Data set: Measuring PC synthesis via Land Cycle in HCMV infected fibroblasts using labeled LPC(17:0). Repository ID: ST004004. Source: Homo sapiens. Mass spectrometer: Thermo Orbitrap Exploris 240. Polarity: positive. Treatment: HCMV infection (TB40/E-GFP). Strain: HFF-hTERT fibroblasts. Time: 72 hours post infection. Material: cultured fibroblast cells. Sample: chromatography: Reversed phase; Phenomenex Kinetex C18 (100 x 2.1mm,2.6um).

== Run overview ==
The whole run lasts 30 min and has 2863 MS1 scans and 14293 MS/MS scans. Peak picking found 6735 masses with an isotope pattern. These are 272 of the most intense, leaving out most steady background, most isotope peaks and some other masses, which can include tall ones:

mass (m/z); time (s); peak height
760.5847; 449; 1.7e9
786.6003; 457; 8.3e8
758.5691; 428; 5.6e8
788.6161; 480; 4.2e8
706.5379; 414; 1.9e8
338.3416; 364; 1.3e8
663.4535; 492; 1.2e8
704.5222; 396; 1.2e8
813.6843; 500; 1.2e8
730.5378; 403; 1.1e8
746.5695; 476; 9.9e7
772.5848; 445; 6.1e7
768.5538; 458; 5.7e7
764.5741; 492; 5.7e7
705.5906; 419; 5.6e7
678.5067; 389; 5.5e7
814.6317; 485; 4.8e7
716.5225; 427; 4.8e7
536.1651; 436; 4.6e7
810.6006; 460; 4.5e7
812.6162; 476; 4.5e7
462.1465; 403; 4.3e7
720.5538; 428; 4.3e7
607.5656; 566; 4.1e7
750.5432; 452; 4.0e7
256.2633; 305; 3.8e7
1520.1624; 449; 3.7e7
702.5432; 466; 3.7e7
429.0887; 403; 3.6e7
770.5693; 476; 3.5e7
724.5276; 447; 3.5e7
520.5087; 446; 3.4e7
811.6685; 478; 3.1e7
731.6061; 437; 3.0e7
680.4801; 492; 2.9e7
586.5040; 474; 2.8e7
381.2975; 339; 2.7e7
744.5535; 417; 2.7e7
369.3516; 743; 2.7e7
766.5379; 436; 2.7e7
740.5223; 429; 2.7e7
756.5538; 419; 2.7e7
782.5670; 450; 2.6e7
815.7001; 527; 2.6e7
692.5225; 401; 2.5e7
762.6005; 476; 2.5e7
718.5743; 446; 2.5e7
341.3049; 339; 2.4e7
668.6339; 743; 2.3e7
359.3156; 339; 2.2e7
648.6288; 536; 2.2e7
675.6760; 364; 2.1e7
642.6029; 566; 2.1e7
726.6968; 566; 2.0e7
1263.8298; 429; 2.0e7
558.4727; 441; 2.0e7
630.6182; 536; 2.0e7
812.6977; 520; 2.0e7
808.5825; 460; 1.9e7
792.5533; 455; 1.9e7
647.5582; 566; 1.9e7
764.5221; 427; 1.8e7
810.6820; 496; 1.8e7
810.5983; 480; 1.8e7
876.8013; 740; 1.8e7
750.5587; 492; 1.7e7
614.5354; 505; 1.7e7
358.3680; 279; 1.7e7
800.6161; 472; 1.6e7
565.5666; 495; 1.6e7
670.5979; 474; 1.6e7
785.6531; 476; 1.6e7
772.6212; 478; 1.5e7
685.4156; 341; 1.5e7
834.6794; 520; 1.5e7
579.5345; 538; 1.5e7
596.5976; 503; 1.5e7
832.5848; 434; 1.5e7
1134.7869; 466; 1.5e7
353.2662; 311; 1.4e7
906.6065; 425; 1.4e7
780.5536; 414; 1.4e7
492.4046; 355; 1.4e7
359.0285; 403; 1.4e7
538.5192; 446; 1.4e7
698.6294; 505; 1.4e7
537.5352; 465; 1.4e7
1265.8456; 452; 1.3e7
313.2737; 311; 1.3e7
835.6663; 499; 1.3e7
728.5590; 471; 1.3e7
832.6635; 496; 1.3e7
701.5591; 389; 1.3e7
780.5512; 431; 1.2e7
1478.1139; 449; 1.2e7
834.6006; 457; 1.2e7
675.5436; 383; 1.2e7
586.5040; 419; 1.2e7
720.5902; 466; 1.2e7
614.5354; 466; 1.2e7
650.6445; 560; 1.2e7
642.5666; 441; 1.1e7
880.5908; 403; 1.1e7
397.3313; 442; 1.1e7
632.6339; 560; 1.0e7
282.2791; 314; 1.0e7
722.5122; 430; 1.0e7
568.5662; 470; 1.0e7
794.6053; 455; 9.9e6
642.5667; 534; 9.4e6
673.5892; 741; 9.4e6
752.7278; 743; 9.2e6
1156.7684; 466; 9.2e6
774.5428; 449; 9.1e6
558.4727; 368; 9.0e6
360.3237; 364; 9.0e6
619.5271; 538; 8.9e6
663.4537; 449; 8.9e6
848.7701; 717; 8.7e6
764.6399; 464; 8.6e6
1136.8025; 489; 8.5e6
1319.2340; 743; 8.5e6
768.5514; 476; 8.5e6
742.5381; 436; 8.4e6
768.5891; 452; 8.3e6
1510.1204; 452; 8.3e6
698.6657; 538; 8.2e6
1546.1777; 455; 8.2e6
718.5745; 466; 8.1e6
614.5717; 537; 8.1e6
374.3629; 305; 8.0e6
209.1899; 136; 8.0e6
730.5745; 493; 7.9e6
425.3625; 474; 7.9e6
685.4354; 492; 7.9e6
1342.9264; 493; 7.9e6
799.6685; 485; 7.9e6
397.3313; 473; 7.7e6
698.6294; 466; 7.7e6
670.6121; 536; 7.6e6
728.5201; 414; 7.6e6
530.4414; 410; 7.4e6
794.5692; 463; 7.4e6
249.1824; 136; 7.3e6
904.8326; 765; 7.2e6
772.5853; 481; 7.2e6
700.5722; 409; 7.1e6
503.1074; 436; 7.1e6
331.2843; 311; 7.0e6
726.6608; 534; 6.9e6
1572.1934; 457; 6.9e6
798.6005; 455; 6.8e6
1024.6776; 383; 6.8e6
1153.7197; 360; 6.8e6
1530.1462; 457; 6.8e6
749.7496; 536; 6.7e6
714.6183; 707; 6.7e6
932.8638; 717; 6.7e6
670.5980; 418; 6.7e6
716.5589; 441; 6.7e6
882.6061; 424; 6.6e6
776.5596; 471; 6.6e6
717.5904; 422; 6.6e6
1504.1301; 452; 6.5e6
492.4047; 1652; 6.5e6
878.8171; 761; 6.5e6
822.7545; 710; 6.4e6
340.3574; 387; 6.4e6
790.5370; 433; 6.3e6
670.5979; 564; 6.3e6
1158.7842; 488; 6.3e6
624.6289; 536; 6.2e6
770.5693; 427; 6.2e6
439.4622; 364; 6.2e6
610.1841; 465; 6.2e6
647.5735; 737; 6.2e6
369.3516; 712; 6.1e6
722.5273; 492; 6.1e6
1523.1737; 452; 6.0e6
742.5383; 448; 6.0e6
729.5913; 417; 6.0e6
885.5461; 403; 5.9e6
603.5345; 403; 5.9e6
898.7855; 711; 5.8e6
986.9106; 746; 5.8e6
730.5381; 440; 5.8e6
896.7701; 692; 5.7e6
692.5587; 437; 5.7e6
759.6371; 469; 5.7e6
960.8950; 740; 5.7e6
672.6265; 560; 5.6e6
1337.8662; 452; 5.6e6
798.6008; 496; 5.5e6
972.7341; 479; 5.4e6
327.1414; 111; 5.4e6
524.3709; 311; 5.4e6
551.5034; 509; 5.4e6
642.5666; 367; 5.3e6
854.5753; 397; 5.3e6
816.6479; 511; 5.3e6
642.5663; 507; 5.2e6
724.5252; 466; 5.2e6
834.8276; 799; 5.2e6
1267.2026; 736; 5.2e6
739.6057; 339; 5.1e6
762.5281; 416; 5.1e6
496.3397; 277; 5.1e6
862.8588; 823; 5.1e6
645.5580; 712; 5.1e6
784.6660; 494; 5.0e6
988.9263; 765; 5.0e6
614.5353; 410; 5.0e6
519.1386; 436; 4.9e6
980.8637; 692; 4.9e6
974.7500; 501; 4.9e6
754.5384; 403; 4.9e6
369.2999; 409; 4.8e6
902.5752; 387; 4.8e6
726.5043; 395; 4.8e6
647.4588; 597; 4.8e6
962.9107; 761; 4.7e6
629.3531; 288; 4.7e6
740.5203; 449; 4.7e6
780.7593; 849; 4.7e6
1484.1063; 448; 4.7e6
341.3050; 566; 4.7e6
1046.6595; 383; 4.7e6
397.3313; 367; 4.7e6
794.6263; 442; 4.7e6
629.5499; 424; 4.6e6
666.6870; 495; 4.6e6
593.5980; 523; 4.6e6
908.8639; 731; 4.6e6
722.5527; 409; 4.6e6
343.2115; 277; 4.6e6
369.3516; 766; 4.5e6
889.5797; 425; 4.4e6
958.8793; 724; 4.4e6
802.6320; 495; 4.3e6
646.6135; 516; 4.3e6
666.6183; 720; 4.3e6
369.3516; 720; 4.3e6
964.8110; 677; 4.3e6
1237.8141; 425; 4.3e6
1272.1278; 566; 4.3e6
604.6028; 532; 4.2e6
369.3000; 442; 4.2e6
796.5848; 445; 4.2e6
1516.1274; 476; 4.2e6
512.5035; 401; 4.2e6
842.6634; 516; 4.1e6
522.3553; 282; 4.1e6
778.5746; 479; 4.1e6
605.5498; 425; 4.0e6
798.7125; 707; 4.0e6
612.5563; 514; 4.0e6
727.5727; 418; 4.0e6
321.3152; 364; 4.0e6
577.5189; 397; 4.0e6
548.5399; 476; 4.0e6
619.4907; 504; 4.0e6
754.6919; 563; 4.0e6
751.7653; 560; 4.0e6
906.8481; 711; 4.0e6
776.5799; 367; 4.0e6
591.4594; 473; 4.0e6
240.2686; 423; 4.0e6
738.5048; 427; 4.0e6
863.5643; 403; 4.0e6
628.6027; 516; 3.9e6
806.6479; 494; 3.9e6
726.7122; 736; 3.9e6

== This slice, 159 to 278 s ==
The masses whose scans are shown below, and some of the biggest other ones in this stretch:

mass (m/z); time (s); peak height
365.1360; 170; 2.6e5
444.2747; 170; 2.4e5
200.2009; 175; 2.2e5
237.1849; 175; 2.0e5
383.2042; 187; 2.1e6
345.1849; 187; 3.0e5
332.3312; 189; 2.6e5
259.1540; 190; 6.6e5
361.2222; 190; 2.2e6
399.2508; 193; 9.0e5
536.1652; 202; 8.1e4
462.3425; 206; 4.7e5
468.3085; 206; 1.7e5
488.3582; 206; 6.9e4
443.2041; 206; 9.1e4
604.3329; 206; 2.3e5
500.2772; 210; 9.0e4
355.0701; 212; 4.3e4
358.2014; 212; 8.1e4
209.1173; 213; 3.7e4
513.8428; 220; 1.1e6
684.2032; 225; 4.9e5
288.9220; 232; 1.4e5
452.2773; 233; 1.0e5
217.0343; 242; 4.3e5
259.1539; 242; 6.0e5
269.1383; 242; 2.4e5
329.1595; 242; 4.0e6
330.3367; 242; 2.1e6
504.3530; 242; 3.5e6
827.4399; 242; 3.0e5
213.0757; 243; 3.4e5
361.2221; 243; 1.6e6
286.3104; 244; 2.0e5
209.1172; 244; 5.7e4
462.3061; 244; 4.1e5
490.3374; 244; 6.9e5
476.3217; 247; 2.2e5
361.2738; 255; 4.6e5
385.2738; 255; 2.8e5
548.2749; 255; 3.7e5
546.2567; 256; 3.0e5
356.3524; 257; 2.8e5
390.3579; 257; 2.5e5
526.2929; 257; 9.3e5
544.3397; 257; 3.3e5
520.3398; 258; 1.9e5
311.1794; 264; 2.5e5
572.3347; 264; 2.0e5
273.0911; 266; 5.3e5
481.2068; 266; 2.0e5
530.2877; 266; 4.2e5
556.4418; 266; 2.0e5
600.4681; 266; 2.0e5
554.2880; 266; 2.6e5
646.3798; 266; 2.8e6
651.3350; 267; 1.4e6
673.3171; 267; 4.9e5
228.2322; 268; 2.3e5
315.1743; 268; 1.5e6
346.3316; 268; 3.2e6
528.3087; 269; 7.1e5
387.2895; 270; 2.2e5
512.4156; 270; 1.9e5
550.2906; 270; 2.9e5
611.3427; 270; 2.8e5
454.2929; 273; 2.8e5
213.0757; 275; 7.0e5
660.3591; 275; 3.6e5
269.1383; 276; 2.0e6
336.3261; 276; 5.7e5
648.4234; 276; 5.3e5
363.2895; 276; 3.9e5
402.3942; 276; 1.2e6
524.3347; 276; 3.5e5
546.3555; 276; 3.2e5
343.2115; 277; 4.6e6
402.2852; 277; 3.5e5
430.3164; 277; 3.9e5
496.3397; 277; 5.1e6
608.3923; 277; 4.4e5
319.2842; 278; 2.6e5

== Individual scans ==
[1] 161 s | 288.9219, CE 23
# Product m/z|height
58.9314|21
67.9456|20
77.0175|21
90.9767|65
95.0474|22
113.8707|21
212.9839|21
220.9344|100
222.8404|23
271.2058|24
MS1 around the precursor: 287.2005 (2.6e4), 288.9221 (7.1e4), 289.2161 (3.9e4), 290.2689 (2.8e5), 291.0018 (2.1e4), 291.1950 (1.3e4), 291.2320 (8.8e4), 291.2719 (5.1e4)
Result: Reads as inorganic or metal-containing ion.

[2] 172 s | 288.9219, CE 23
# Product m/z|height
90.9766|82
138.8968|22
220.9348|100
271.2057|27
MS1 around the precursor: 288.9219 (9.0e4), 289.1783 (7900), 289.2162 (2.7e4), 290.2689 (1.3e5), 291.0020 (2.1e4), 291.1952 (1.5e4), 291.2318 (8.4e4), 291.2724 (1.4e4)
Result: Reads as inorganic or metal-containing ion.

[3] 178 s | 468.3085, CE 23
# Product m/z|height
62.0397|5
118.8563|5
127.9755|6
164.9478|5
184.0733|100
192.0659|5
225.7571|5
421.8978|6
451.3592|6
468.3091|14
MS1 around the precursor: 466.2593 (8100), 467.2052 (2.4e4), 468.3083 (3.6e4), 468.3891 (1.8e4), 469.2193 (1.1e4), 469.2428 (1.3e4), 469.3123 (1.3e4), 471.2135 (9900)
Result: Fragments: 192.0659 C10H10NO3+, 184.0733 C5H15NO4P+. Composition C22H47NO7P+; not identified further.

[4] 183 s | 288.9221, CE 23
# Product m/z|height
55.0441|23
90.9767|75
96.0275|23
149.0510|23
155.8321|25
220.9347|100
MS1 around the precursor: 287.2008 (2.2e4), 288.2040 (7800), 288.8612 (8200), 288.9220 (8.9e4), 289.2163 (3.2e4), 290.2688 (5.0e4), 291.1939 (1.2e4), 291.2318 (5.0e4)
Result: Reads as inorganic or metal-containing ion.

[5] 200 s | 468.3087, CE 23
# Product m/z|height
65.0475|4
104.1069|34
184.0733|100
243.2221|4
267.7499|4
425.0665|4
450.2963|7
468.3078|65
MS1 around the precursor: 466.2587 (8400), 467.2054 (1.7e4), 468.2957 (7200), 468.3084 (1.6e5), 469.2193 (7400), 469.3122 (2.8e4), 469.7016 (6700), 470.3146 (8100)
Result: Lipid: LPC 14:0 (C22H46NO7P, [M+H]+).

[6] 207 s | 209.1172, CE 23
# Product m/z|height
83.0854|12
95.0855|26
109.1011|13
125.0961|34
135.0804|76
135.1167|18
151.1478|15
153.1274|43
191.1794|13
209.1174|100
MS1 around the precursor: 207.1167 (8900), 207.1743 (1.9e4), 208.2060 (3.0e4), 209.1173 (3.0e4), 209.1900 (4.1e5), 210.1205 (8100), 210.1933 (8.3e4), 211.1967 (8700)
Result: Assigned product ions: 153.1274 C10H17O+, 135.1167 C10H15+, 135.0804 C9H11O+, 125.0961 C8H13O+, 109.1011 C8H13+, 95.0855 C7H11+. Composition C12H17O3+; not identified further.

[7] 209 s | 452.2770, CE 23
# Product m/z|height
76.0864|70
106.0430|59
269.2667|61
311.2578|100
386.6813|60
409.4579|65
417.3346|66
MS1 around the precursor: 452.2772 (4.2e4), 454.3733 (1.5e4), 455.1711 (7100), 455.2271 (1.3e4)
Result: [M+H]+ of LPE 16:1, C21H42NO7P (rule-based lipid annotation).

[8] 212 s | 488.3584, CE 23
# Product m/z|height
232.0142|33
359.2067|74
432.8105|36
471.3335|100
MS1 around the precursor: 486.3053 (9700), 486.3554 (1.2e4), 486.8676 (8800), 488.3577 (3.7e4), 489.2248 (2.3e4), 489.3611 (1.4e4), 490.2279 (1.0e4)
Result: Ion formula probably C26H50NO7+. A better scan would help confirm this.

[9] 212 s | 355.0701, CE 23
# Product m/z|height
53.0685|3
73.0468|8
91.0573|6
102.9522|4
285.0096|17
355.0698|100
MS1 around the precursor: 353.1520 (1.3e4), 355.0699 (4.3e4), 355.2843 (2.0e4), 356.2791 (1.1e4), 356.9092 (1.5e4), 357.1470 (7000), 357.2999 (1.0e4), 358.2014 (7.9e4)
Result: Reads as siloxane background ion. A better scan would help confirm this.

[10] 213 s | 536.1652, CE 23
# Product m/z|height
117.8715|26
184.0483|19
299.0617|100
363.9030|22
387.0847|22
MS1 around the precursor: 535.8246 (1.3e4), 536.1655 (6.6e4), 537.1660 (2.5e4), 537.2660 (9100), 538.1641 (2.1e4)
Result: Reads as siloxane background ion. A better scan would help confirm this.

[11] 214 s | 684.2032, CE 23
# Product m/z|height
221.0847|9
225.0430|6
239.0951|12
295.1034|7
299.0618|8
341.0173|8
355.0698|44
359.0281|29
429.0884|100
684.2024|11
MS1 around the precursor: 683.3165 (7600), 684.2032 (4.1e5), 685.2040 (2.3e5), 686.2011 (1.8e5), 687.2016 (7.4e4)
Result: Reads as siloxane background ion.

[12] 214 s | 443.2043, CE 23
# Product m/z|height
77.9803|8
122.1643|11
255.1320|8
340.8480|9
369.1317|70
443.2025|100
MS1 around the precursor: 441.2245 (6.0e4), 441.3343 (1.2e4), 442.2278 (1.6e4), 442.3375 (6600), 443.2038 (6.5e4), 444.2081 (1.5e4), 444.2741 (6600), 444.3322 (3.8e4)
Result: Ion formula probably C23H32NaO7+. A better scan would help confirm this.
Chance of each structure for C23H32O7 [M+Na]+:
CC(C)COC(=O)C1C(=O)CC(C)(O)C(C(=O)OCC(C)C)C1c1ccc(O)cc1, p=0.13
CC(C)COC(=O)C1C(=O)CC(C)(O)C(C(=O)OCC(C)C)C1c1cccc(O)c1, p=0.04
none of these, p=0.83

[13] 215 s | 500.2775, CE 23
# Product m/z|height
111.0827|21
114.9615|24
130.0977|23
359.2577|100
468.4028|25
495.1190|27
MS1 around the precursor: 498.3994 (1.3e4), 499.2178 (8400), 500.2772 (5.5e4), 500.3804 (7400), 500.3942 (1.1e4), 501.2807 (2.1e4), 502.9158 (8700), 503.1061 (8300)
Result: LPE 20:5, C25H42NO7P, [M+H]+; lysophosphatidylethanolamine by its class-specific fragments.

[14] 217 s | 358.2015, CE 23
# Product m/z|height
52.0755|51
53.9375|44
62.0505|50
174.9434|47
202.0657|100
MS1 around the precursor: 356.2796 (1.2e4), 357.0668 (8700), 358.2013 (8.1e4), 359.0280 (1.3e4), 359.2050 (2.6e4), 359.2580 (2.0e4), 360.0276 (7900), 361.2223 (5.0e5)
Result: Ion formula probably C21H28NO4+. A better scan would help confirm this. Some main peaks are unassigned, so the spectrum may be mixed.

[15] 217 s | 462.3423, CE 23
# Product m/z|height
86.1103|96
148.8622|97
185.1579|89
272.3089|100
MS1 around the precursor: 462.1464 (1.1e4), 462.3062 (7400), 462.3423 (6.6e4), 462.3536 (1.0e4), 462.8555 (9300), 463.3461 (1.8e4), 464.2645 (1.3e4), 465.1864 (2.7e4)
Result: Ion formula probably C24H48NO7+.

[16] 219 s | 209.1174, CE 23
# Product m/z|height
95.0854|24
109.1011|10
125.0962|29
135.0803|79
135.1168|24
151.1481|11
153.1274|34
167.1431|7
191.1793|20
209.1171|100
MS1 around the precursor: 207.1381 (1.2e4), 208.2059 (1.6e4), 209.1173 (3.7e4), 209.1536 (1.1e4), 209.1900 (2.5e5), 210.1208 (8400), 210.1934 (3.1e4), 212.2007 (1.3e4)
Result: Assigned product ions: 153.1274 C10H17O+, 135.0803 C9H11O+, 125.0962 C8H13O+. Composition C12H17O3+; not identified further.

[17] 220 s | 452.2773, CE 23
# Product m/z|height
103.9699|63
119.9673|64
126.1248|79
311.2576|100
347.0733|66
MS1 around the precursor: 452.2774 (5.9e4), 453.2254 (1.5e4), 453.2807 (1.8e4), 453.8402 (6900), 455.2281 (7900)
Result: Lipid: LPE 16:1 (C21H42NO7P, [M+H]+).

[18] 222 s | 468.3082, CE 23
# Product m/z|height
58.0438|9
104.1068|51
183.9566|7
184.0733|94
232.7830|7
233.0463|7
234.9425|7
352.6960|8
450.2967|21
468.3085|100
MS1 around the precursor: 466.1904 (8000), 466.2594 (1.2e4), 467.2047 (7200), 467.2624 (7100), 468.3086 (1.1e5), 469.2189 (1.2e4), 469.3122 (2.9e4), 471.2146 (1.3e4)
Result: Fragments: 450.2967 C22H45NO6P+, 184.0733 C5H15NO4P+, 104.1068 C5H14NO+. [M+H]+ of LPC 14:0, C22H46NO7P (rule-based lipid annotation). The spectrum gives chain length, not branching or attachment site.

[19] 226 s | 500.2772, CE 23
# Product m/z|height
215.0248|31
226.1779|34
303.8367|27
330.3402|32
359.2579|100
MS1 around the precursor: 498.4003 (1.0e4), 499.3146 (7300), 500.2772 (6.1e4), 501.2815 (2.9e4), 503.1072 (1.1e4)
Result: lysophosphatidylethanolamine; LPE 20:5; C25H42NO7P; [M+H]+. Double-bond position and branching are not determined.

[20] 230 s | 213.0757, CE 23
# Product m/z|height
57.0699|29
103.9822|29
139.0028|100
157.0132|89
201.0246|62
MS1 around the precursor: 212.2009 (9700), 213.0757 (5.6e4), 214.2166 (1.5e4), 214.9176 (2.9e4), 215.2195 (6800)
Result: Fragments: 157.0132 C6H5O5+, 57.0699 C4H9+. C10H13O5+; most likely C10H12O5 as [M+H]+. No structure assigned.
Chance of each structure for C10H12O5 [M+H]+:
2-butoxycarbonylfuran-3-carboxylic acid, CCCCOC(=O)c1occc1C(=O)O, p=0.08
3-butoxycarbonylfuran-2-carboxylic acid, CCCCOC(=O)c1ccoc1C(=O)O, p=0.03
none of these, p=0.89

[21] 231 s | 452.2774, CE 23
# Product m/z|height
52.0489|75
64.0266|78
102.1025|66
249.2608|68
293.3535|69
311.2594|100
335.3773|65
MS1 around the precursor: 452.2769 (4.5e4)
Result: Level 3: LPE 16:1 | C21H42NO7P | [M+H]+. Double-bond position and branching are not determined.

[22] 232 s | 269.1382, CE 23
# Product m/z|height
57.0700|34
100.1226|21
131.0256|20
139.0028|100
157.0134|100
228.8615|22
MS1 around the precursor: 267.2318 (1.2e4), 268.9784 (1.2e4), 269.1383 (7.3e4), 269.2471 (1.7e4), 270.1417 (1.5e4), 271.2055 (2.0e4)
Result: Peaks explained: 157.0134 C6H5O5+, 57.0700 C4H9+. C14H21O5+; most likely C14H20O5 as [M+H]+. No structure assigned. Class: Furans.

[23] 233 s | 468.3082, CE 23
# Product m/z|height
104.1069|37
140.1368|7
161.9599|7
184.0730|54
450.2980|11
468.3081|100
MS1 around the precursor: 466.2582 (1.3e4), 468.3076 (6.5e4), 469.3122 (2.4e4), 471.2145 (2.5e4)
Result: Fragment formulas: 184.0730 C5H15NO4P+, 104.1069 C5H14NO+. Lipid: LPC 14:0 (C22H46NO7P, [M+H]+).

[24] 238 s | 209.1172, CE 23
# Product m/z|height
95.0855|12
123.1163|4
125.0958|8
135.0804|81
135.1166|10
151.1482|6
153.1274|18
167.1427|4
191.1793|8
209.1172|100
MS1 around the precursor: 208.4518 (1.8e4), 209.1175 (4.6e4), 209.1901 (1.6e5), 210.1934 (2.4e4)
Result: Peaks explained: 153.1274 C10H17O+, 135.0804 C9H11O+, 95.0855 C7H11+. Composition C12H17O3+; not identified further.

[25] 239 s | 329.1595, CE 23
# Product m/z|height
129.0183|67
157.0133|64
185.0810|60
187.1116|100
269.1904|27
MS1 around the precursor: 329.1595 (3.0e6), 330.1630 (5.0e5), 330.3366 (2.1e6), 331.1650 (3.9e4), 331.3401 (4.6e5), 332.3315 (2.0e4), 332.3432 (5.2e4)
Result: Assigned product ions: 187.1116 C13H15O+, 185.0810 C9H13O4+, 157.0133 C6H5O5+, 129.0183 C5H5O4+. Ion formula probably C16H25O7+.
Chance of each structure for C16H26O8 [M+H-H2O]+:
CCCCOC(=O)CC(O)(CC(=O)OC(C)=O)C(=O)OCCCC, p=0.06
CCCCOC(=O)CC(O)(CC(=O)OCCCC)C(=O)OC(C)=O, p=0.04
none of these, p=0.90

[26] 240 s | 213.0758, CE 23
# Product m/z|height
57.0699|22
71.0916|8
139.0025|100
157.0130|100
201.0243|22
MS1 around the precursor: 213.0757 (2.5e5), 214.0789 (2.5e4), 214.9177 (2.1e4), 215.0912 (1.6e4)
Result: Fragments: 157.0130 C6H5O5+, 57.0699 C4H9+. C10H13O5+; most likely C10H12O5 as [M+H]+. No structure assigned. Class: Furans.
Chance of each structure for C10H12O5 [M+H]+:
2-butoxycarbonylfuran-3-carboxylic acid, CCCCOC(=O)c1occc1C(=O)O, p=0.09
3-butoxycarbonylfuran-2-carboxylic acid, CCCCOC(=O)c1ccoc1C(=O)O, p=0.03
none of these, p=0.88

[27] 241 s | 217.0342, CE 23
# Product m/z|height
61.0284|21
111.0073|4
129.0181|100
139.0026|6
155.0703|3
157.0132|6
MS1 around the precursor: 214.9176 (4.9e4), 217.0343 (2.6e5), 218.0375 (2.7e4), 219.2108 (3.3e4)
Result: Fragments: 129.0181 C5H5O4+, 61.0284 C2H5O2+. Composition C8H9O7+; not identified further.

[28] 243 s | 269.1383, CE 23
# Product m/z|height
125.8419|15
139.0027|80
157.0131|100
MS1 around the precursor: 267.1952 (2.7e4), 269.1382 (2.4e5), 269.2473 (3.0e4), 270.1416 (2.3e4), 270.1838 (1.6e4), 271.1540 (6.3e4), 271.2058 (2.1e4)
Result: Composition C14H21O5+; not identified further.

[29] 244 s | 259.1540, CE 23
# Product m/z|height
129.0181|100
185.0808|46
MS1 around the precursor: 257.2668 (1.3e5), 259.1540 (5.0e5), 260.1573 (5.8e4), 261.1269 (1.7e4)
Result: C13H23O5+; most likely C13H22O5 as [M+H]+. No structure assigned.
Chance of each structure for C13H22O5 [M+H]+:
bis(2-methylpropyl) 3-oxopentanedioate, CC(C)COC(=O)CC(=O)CC(=O)OCC(C)C, p=0.07
dibutyl 3-oxopentanedioate, CCCCOC(=O)CC(=O)CC(=O)OCCCC, p=0.07
dibutyl 2-acetylpropanedioate, CCCCOC(=O)C(C(C)=O)C(=O)OCCCC, p=0.06
bis(2-methylpropyl) 2-acetylpropanedioate, CC(=O)C(C(=O)OCC(C)C)C(=O)OCC(C)C, p=0.05
none of these, p=0.75

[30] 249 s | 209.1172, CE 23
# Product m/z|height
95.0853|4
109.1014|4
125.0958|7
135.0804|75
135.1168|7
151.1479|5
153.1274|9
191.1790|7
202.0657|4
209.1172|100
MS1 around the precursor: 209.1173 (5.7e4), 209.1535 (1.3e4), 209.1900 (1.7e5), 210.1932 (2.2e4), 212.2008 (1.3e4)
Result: Peaks explained: 153.1274 C10H17O+, 135.0804 C9H11O+, 125.0958 C8H13O+. Composition C12H17O3+; not identified further.

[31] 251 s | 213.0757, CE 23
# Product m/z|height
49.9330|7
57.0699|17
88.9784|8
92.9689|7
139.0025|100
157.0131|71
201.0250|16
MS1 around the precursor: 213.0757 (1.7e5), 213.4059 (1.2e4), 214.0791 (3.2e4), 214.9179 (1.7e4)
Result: Fragment formulas: 157.0131 C6H5O5+, 57.0699 C4H9+. C10H13O5+; most likely C10H12O5 as [M+H]+. No structure assigned.
Chance of each structure for C10H12O5 [M+H]+:
2-butoxycarbonylfuran-3-carboxylic acid, CCCCOC(=O)c1occc1C(=O)O, p=0.09
3-butoxycarbonylfuran-2-carboxylic acid, CCCCOC(=O)c1ccoc1C(=O)O, p=0.03
none of these, p=0.88

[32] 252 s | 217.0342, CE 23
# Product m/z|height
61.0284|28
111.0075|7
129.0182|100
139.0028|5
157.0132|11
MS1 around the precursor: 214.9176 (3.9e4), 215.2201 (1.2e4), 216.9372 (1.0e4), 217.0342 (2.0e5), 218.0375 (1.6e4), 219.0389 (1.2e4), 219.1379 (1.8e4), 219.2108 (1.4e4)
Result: Fragments: 157.0132 C6H5O5+, 129.0182 C5H5O4+, 111.0075 C5H3O3+, 61.0284 C2H5O2+. C8H9O7+; most likely C8H8O7 as [M+H]+. No structure assigned.
Chance of each structure for C8H10O8 [M+H-H2O]+:
Citric acid acetate, CC(=O)OC(CC(=O)O)(CC(=O)O)C(=O)O, p=0.10
Acetyl citrate, CC(=O)OC(=O)CC(O)(CC(=O)O)C(=O)O, p=0.09
3-acetyloxycarbonyl-3-hydroxypentanedioic acid, CC(=O)OC(=O)C(O)(CC(=O)O)CC(=O)O, p=0.04
none of these, p=0.77

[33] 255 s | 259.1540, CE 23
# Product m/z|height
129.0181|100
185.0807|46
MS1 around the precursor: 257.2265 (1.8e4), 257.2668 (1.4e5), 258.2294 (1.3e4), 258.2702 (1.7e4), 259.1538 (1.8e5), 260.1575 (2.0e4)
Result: Assigned product ions: 185.0807 C9H13O4+, 129.0181 C5H5O4+. C13H23O5+; most likely C13H22O5 as [M+H]+. No structure assigned.
Chance of each structure for C13H22O5 [M+H]+:
bis(2-methylpropyl) 3-oxopentanedioate, CC(C)COC(=O)CC(=O)CC(=O)OCC(C)C, p=0.07
dibutyl 3-oxopentanedioate, CCCCOC(=O)CC(=O)CC(=O)OCCCC, p=0.07
dibutyl 2-acetylpropanedioate, CCCCOC(=O)C(C(C)=O)C(=O)OCCCC, p=0.06
bis(2-methylpropyl) 2-acetylpropanedioate, CC(=O)C(C(=O)OCC(C)C)C(=O)OCC(C)C, p=0.05
none of these, p=0.75

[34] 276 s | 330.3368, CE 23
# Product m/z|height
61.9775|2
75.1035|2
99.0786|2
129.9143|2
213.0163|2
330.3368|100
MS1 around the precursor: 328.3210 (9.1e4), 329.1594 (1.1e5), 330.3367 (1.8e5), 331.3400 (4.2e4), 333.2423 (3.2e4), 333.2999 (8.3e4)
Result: Ion formula probably C20H44NO2+.

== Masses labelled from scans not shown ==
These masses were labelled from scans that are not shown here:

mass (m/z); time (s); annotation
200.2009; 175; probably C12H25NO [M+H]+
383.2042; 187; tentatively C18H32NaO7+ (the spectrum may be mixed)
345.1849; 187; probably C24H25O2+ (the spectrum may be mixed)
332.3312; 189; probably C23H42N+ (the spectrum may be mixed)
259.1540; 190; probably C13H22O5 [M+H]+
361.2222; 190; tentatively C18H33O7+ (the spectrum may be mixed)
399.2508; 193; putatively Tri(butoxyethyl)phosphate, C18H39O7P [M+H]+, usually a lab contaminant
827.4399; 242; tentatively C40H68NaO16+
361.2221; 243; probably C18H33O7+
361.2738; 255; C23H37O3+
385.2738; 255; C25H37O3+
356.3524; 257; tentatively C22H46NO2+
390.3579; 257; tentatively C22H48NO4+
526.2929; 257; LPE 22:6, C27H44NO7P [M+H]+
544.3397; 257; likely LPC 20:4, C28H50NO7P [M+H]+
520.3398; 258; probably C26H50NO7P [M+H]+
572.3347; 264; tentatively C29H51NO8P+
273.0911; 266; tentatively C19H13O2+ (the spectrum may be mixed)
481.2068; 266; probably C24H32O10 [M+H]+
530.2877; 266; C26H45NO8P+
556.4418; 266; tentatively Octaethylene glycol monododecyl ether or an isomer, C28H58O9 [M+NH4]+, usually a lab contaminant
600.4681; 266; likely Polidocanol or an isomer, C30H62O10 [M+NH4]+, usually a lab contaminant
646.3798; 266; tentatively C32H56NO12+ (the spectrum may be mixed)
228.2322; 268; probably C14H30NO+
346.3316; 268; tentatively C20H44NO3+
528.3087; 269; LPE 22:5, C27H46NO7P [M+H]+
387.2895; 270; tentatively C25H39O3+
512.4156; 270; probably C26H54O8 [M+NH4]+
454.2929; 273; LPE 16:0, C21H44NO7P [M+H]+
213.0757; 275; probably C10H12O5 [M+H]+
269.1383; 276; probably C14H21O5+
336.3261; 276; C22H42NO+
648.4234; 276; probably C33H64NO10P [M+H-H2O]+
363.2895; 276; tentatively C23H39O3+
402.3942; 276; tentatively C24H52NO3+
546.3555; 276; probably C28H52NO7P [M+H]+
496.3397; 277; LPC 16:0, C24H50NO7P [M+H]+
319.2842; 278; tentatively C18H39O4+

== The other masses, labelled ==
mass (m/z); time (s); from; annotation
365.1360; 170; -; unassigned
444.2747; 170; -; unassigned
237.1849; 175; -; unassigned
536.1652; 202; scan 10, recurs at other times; probably a siloxane background ion (perhaps background, or a peak's tail)
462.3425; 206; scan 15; tentatively C24H48NO7+
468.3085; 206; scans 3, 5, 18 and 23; LPC 14:0, C22H46NO7P [M+H]+
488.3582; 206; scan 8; tentatively C26H50NO7+
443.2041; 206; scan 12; tentatively C23H32NaO7+
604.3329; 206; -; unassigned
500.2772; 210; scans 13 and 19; LPE 20:5, C25H42NO7P [M+H]+
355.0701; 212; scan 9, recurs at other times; probably a siloxane background ion (perhaps background, or a peak's tail)
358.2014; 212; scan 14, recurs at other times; tentatively C21H28NO4+ (the spectrum may be mixed) (perhaps background, or a peak's tail)
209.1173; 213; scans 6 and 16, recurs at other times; C12H17O3+ (perhaps background, or a peak's tail)
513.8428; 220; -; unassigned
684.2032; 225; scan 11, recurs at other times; probably a siloxane background ion (perhaps background, or a peak's tail)
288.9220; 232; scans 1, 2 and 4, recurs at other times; probably an inorganic or metal-containing ion (perhaps background, or a peak's tail)
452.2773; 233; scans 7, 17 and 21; LPE 16:1, C21H42NO7P [M+H]+
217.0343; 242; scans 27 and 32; probably C8H8O7 [M+H]+
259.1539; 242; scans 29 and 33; probably C13H22O5 [M+H]+
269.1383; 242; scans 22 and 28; probably C14H20O5 [M+H]+
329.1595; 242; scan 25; tentatively C16H25O7+
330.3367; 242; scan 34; tentatively C20H44NO2+
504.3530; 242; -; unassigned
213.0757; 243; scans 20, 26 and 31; probably C10H12O5 [M+H]+
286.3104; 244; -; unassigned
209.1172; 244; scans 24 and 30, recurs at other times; C12H17O3+ (perhaps background, or a peak's tail)
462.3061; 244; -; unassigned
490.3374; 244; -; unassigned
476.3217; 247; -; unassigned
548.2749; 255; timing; probably [M+Na]+ of the molecule that gives 526.2929 (LPE 22:6)
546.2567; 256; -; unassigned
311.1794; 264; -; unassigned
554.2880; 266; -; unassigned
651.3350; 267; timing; probably [M+Na]+ of the molecule that gives 646.3798 (tentatively C32H52O12)
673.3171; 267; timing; probably [M+2Na-H]+ of the molecule that gives 646.3798 (tentatively C32H52O12)
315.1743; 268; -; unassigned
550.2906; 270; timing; probably [M+Na]+ of the molecule that gives 528.3087 (LPE 22:5)
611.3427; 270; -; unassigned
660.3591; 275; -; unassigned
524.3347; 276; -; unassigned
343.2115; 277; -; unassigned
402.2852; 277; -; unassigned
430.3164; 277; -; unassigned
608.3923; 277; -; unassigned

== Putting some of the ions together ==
- At 257 s, 2 masses probably come from one molecule, LPE 22:6 (C27H44NO7P): 526.2929 [M+H]+ and 548.2749 [M+Na]+.
- At 266 s, 3 masses probably come from one molecule, C32H52O12: 646.3798 [M+NH4]+, 651.3350 [M+Na]+ and 673.3171 [M+2Na-H]+.
- At 269 s, 2 masses probably come from one molecule, LPE 22:5 (C27H46NO7P): 528.3087 [M+H]+ and 550.2906 [M+Na]+.